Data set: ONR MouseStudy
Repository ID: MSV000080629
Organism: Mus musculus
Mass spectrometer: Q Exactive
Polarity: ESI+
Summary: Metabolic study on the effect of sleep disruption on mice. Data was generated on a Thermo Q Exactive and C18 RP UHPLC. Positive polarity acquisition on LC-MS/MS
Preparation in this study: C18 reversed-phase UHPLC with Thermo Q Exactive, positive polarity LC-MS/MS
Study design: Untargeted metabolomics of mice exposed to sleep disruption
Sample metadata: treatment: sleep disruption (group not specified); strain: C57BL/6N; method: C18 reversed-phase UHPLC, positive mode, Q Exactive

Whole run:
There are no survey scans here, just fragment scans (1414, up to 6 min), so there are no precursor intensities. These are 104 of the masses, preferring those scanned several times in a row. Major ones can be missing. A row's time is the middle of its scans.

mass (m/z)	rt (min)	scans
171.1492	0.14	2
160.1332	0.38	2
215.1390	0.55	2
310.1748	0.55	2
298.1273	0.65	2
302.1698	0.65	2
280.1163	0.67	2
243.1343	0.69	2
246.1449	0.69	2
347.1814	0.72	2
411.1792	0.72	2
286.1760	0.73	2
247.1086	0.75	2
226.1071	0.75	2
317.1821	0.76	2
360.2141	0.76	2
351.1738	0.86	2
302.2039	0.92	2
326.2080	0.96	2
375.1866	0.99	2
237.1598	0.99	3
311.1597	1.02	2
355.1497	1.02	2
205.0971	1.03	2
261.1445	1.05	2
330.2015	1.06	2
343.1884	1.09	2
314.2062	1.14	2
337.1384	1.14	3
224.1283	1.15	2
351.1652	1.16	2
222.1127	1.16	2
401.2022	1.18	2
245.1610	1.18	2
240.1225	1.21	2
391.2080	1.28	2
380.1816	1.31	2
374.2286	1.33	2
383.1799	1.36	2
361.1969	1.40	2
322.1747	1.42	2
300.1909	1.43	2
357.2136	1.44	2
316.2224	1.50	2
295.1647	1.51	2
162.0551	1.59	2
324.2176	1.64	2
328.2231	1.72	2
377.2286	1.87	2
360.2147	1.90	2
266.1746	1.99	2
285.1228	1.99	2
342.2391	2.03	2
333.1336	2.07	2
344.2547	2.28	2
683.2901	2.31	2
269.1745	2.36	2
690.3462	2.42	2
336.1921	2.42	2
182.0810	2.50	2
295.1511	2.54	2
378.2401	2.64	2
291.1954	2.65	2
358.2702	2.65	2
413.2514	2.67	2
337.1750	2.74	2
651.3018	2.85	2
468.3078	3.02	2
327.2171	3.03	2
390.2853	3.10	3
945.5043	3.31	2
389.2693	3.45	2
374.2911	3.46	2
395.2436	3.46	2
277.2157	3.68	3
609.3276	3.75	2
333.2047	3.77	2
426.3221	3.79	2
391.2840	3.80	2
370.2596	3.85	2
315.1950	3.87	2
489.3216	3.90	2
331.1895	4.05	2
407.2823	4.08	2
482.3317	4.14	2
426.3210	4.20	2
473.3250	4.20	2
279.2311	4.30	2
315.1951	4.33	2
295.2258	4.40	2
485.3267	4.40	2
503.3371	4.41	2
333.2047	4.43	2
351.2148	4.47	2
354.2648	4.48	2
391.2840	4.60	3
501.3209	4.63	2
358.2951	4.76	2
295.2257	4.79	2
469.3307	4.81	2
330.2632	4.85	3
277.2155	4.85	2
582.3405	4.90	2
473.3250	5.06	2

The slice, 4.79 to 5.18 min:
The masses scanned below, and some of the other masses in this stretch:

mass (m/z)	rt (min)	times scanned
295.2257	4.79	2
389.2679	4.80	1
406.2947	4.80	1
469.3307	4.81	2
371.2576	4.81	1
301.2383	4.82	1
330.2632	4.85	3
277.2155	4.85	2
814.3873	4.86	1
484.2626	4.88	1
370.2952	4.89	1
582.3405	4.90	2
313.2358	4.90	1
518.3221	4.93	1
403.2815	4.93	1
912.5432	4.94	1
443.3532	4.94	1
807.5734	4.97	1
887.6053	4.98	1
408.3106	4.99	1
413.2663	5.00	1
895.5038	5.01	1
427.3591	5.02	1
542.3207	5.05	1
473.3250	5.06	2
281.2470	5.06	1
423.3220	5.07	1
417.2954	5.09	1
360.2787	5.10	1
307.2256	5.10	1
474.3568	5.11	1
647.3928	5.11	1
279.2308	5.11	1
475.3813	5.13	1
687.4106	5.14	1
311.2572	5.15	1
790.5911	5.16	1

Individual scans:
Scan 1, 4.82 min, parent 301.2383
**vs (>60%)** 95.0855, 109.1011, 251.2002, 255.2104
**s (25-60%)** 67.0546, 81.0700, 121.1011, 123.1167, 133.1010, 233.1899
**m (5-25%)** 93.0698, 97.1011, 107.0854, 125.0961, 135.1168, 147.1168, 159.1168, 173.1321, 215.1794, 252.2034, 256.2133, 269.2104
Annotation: Best ion formula, uncertain: C17H33O4+. A better scan would help confirm this.
Candidates for C17H32O4 [M+H]+, with the chance of each: methyl 16-hydroxy-9-oxohexadecanoate, COC(=O)CCCCCCCC(=O)CCCCCCCO (0.31) | methyl 16-hydroxy-8-oxohexadecanoate, COC(=O)CCCCCCC(=O)CCCCCCCCO (0.03) | other (0.66)
Annotated peaks: 67.0546 C5H7+ | 81.0700 C6H9+ | 93.0698 C7H9+ | 95.0855 C7H11+ | 97.1011 C7H13+ | 107.0854 C8H11+ | 109.1011 C8H13+ | 121.1011 C9H13+ | 123.1167 C9H15+ | 125.0961 C8H13O+ | 133.1010 C10H13+ | 135.1168 C10H15+ | 147.1168 C11H15+ | 159.1168 C12H15+ | 215.1794 C16H23+ | 233.1899 C16H25O+ | 251.2002 C16H27O2+ | 269.2104 C16H29O3+ (loss of CH4O)

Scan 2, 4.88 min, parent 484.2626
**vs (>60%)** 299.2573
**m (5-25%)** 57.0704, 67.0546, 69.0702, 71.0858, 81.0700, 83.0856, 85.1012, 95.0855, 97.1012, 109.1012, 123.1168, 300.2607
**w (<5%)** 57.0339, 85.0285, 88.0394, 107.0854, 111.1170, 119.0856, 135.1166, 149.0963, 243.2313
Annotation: Composition C21H43NO9P+; not identified further.
Annotated peaks: 57.0339 C3H5O+ | 57.0704 C4H9+ | 67.0546 C5H7+ | 69.0702 C5H9+ | 71.0858 C5H11+ | 81.0700 C6H9+ | 83.0856 C6H11+ | 85.1012 C6H13+ | 88.0394 C3H6NO2+ | 95.0855 C7H11+ | 97.1012 C7H13+ | 109.1012 C8H13+ | 123.1168 C9H15+ | 149.0963 C10H13O+ | 299.2573 C18H35O3+

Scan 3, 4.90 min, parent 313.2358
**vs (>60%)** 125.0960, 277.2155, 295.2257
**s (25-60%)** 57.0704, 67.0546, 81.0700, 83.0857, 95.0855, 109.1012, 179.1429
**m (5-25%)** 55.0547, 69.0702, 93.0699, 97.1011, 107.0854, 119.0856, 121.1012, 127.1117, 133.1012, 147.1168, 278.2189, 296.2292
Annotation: Tentatively the lipid FA 18:2;O2 (C18H32O4, [M+H]+).
Annotated peaks: 55.0547 C4H7+ | 57.0704 C4H9+ | 67.0546 C5H7+ | 69.0702 C5H9+ | 81.0700 C6H9+ | 83.0857 C6H11+ | 93.0699 C7H9+ | 95.0855 C7H11+ | 97.1011 C7H13+ | 107.0854 C8H11+ | 109.1012 C8H13+ | 119.0856 C9H11+ | 121.1012 C9H13+ | 125.0960 C8H13O+ | 127.1117 C8H15O+ | 133.1012 C10H13+ | 147.1168 C11H15+ | 179.1429 C12H19O+ | 277.2155 C18H29O2+ (loss of 2 H2O) | 295.2257 C18H31O3+ (loss of H2O)

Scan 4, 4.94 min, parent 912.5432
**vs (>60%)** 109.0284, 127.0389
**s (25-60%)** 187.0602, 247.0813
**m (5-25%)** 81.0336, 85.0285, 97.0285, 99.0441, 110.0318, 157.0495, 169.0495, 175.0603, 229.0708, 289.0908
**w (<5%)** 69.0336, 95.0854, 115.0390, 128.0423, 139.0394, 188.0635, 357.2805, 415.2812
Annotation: Fragments with one fitting formula: 99.0441 C5H7O2+, 97.0285 C5H5O2+, 85.0285 C4H5O2+, 81.0336 C5H5O+.

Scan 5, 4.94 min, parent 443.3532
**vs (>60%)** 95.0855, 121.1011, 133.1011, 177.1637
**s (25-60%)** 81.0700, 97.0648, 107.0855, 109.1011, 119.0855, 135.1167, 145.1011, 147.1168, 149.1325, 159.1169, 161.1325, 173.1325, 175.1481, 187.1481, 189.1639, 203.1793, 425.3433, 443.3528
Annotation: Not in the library, but it fragments like Soyaspongenol C (CC1(C)C=CC2(C)CCC3(C)C(=CCC4C5(C)CCC(O)C(C)(CO)C5CCC43C)C2C1) offset by +1.9793 = +O -CH2. Ion C29H47O3+, neutral C29H46O3. The scaffold is a hypothesis.
Annotated peaks: 81.0700 C6H9+ | 95.0855 C7H11+ | 97.0648 C6H9O+ | 107.0855 C8H11+ | 109.1011 C8H13+ | 119.0855 C9H11+ | 121.1011 C9H13+ | 133.1011 C10H13+ | 135.1167 C10H15+ | 145.1011 C11H13+ | 147.1168 C11H15+ | 149.1325 C11H17+ | 159.1169 C12H15+ | 161.1325 C12H17+ | 173.1325 C13H17+ | 175.1481 C13H19+ | 177.1637 C13H21+ | 187.1481 C14H19+ | 189.1639 C14H21+ | 203.1793 C15H23+ | 425.3433 C29H45O2+ (loss of H2O) | 443.3528 C29H47O3+ (precursor)

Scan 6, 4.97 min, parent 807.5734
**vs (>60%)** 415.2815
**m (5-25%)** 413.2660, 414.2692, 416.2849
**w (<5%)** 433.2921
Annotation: Composition C48H80NaO8+; not identified further.
Annotated peaks: 413.2660 C24H38NaO4+ | 415.2815 C24H40NaO4+

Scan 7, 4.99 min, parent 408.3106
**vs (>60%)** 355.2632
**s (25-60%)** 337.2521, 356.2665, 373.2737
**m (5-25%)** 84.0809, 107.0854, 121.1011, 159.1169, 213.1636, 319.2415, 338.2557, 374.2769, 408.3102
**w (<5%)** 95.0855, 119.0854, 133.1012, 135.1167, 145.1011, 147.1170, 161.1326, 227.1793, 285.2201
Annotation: [M+NH4]+ of C24H38O4; a weak lead is 7alpha-hydroxy-3-oxo-5beta-cholan-24-oate, CC(CCC(=O)O)C1CCC2C3C(O)CC4CC(=O)CCC4(C)C3CCC12C or something close to it. Class: Steroids and steroid derivatives.
Candidates for C24H38O4 [M+NH4]+, with the chance of each: 7alpha-hydroxy-3-oxo-5beta-cholan-24-oate, CC(CCC(=O)O)C1CCC2C3C(O)CC4CC(=O)CCC4(C)C3CCC12C (0.41) | 12alpha-hydroxy-3-oxo-5beta-cholan-24-oate, CC(CCC(=O)O)C1CCC2C3CCC4CC(=O)CCC4(C)C3CC(O)C12C (0.24) | 3beta-Hydroxy-11-oxo-5beta-cholan-24-oic Acid, CC(CCC(=O)O)C1CCC2C3CCC4CC(O)CCC4(C)C3C(=O)CC12C (0.06) | CC(CCC(=O)O)C1CCC2C3CC(=O)C4CC(O)CCC4(C)C3CCC12C (0.05) | other (0.24)
Annotated peaks: 107.0854 C8H11+ | 121.1011 C9H13+ | 133.1012 C10H13+ | 135.1167 C10H15+ | 147.1170 C11H15+ | 159.1169 C12H15+ | 213.1636 C16H21+ | 319.2415 C24H31+ | 337.2521 C24H33O+ | 355.2632 C24H35O2+ (loss of 2 H2O + NH3) | 373.2737 C24H37O3+ (loss of H2O + NH3) | 408.3102 C24H42NO4+ (precursor)

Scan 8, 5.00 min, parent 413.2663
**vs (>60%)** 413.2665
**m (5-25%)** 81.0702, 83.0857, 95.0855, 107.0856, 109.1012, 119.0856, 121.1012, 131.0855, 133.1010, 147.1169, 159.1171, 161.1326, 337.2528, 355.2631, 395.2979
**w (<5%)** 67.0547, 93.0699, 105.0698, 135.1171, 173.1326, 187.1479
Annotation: Comes out with scan 7, and the two masses fit one molecule, C24H38O4, as [M+NH4]+ there and [M+Na]+ here. That would make the ion C24H38NaO4+.
Annotated peaks: 67.0547 C5H7+ | 81.0702 C6H9+ | 83.0857 C6H11+ | 93.0699 C7H9+ | 95.0855 C7H11+ | 105.0698 C8H9+ | 107.0856 C8H11+ | 109.1012 C8H13+ | 119.0856 C9H11+ | 121.1012 C9H13+ | 131.0855 C10H11+ | 133.1010 C10H13+ | 135.1171 C10H15+ | 147.1169 C11H15+ | 159.1171 C12H15+ | 161.1326 C12H17+ | 173.1326 C13H17+ | 187.1479 C14H19+ | 413.2665 C24H38NaO4+ (precursor)

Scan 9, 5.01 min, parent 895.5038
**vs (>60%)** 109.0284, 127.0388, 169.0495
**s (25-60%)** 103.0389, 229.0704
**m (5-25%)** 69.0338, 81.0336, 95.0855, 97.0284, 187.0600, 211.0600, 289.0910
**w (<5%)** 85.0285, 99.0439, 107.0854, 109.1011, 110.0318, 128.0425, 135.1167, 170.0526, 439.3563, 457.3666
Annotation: Composition C47H75O16+; not identified further.
Annotated peaks: 69.0338 C4H5O+ | 81.0336 C5H5O+ | 85.0285 C4H5O2+ | 95.0855 C7H11+ | 97.0284 C5H5O2+ | 99.0439 C5H7O2+ | 103.0389 C4H7O3+ | 109.0284 C6H5O2+ | 109.1011 C8H13+ | 127.0388 C6H7O3+ | 135.1167 C10H15+ | 169.0495 C8H9O4+ | 187.0600 C8H11O5+ | 211.0600 C10H11O5+ | 229.0704 C10H13O6+ | 289.0910 C12H17O8+

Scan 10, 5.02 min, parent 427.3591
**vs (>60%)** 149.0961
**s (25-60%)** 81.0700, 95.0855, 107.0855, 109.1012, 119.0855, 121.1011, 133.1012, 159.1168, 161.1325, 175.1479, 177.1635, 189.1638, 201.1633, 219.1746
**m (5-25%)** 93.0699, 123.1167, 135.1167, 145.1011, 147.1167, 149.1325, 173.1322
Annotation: Composition C29H47O2+; not identified further. Class: Prenol lipids.
Annotated peaks: 81.0700 C6H9+ | 93.0699 C7H9+ | 95.0855 C7H11+ | 107.0855 C8H11+ | 109.1012 C8H13+ | 119.0855 C9H11+ | 121.1011 C9H13+ | 123.1167 C9H15+ | 133.1012 C10H13+ | 135.1167 C10H15+ | 145.1011 C11H13+ | 147.1167 C11H15+ | 149.0961 C10H13O+ | 149.1325 C11H17+ | 159.1168 C12H15+ | 161.1325 C12H17+ | 173.1322 C13H17+ | 175.1479 C13H19+ | 177.1635 C13H21+ | 189.1638 C14H21+ | 201.1633 C15H21+ | 219.1746 C15H23O+

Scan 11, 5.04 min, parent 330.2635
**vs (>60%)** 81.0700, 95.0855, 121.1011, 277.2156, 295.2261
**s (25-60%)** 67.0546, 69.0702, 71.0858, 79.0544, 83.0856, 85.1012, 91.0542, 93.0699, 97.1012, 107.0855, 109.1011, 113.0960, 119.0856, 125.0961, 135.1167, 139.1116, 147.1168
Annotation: Comes out with scan 3, and the two masses fit one molecule, C18H32O4, as [M+H]+ there and [M+NH4]+ here. Without that clue: [M+NH4]+ of C18H32O4; a weak lead is CCCCCC1OC1CC1OC1CCCCCCCC(=O)O or something close to it.
Candidates for C18H32O4 [M+NH4]+, with the chance of each: CCCCCC1OC1CC1OC1CCCCCCCC(=O)O (0.41) | other (0.59)
Annotated peaks: 67.0546 C5H7+ | 69.0702 C5H9+ | 71.0858 C5H11+ | 79.0544 C6H7+ | 81.0700 C6H9+ | 83.0856 C6H11+ | 85.1012 C6H13+ | 91.0542 C7H7+ | 93.0699 C7H9+ | 95.0855 C7H11+ | 97.1012 C7H13+ | 107.0855 C8H11+ | 109.1011 C8H13+ | 113.0960 C7H13O+ | 119.0856 C9H11+ | 121.1011 C9H13+ | 125.0961 C8H13O+ | 135.1167 C10H15+ | 139.1116 C9H15O+ | 147.1168 C11H15+ | 277.2156 C18H29O2+ (loss of 2 H2O + NH3) | 295.2261 C18H31O3+ (loss of H2O + NH3)

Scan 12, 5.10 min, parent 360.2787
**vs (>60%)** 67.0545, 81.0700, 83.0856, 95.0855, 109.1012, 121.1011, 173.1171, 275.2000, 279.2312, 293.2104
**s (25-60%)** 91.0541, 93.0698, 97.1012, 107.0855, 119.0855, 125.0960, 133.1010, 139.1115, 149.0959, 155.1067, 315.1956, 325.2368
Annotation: Fragments with one fitting formula: 155.1067 C9H15O2+, 133.1010 C10H13+, 121.1011 C9H13+, 119.0855 C9H11+, 109.1012 C8H13+, 107.0855 C8H11+, 97.1012 C7H13+, 95.0855 C7H11+, 93.0698 C7H9+, 91.0541 C7H7+, 83.0856 C6H11+, 81.0700 C6H9+, 67.0545 C5H7+. Often a marker: 91.0541 (benzyl or tropylium); isomers are possible.

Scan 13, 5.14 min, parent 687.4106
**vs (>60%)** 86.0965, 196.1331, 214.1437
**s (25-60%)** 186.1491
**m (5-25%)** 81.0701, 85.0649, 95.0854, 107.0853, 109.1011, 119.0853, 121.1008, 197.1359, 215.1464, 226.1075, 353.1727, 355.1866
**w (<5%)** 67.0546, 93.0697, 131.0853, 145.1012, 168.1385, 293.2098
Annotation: Fragments with one fitting formula: 121.1008 C9H13+, 119.0853 C9H11+, 109.1011 C8H13+, 107.0853 C8H11+, 95.0854 C7H11+, 86.0965 C5H12N+, 85.0649 C5H9O+, 81.0701 C6H9+. Often a marker: 86.0965 (leucine or isoleucine immonium); isomers are possible.

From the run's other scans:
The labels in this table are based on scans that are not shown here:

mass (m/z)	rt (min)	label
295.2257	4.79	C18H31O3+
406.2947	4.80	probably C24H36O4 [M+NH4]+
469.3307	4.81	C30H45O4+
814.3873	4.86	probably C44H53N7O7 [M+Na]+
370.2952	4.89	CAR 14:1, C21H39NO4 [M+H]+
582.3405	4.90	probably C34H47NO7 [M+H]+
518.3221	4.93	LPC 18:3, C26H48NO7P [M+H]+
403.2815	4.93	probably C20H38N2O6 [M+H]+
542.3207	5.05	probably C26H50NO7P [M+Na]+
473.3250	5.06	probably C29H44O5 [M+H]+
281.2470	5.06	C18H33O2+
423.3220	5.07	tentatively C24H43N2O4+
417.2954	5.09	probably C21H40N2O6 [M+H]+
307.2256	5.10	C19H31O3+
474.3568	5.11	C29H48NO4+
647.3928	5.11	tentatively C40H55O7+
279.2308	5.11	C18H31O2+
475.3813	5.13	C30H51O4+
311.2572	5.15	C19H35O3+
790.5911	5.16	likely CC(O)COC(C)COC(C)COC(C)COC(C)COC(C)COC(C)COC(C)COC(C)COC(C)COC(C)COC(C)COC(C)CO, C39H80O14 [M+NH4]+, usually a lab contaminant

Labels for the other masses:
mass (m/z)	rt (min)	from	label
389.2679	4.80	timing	probably [M+H]+ of the molecule that gives 406.2947 (C24H36O4)
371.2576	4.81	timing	probably [M+H-H2O]+ of the molecule that gives 406.2947 (C24H36O4)
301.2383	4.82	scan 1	tentatively C17H33O4+
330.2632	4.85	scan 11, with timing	tentatively CCCCCC1OC1CC1OC1CCCCCCCC(=O)O or an isomer, C18H32O4 [M+NH4]+, though it may just be [M+NH4]+ of the molecule that gives 313.2358 (tentatively FA 18:2;O2)
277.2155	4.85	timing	probably [M+H-2H2O]+ of the molecule that gives 313.2358 (tentatively FA 18:2;O2)
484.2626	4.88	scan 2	C21H43NO9P+
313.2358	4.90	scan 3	tentatively FA 18:2;O2, C18H32O4 [M+H]+
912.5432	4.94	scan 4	unlabelled
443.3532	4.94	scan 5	C29H47O3+
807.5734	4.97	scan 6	C48H80NaO8+
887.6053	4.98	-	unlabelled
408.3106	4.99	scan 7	tentatively 7alpha-hydroxy-3-oxo-5beta-cholan-24-oate or an isomer, C24H38O4 [M+NH4]+
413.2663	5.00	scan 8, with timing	probably [M+Na]+ of the molecule that gives 408.3106 (tentatively 7alpha-hydroxy-3-oxo-5beta-cholan-24-oate or an isomer)
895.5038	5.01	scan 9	C47H75O16+
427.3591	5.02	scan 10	C29H47O2+
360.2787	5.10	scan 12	unlabelled
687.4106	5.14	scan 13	unlabelled

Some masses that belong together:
- At 4.80 min, 3 masses probably come from one molecule, C24H36O4: 406.2947 [M+NH4]+, 389.2679 [M+H]+ and 371.2576 [M+H-H2O]+.
- At 4.90 min, 2 masses probably come from one molecule, tentatively FA 18:2;O2 (C18H32O4): 313.2358 [M+H]+ and 277.2155 [M+H-2H2O]+.
- At 4.99 min, 2 masses probably come from one molecule, tentatively 7alpha-hydroxy-3-oxo-5beta-cholan-24-oate or an isomer (C24H38O4): 408.3106 [M+NH4]+ and 413.2663 [M+Na]+.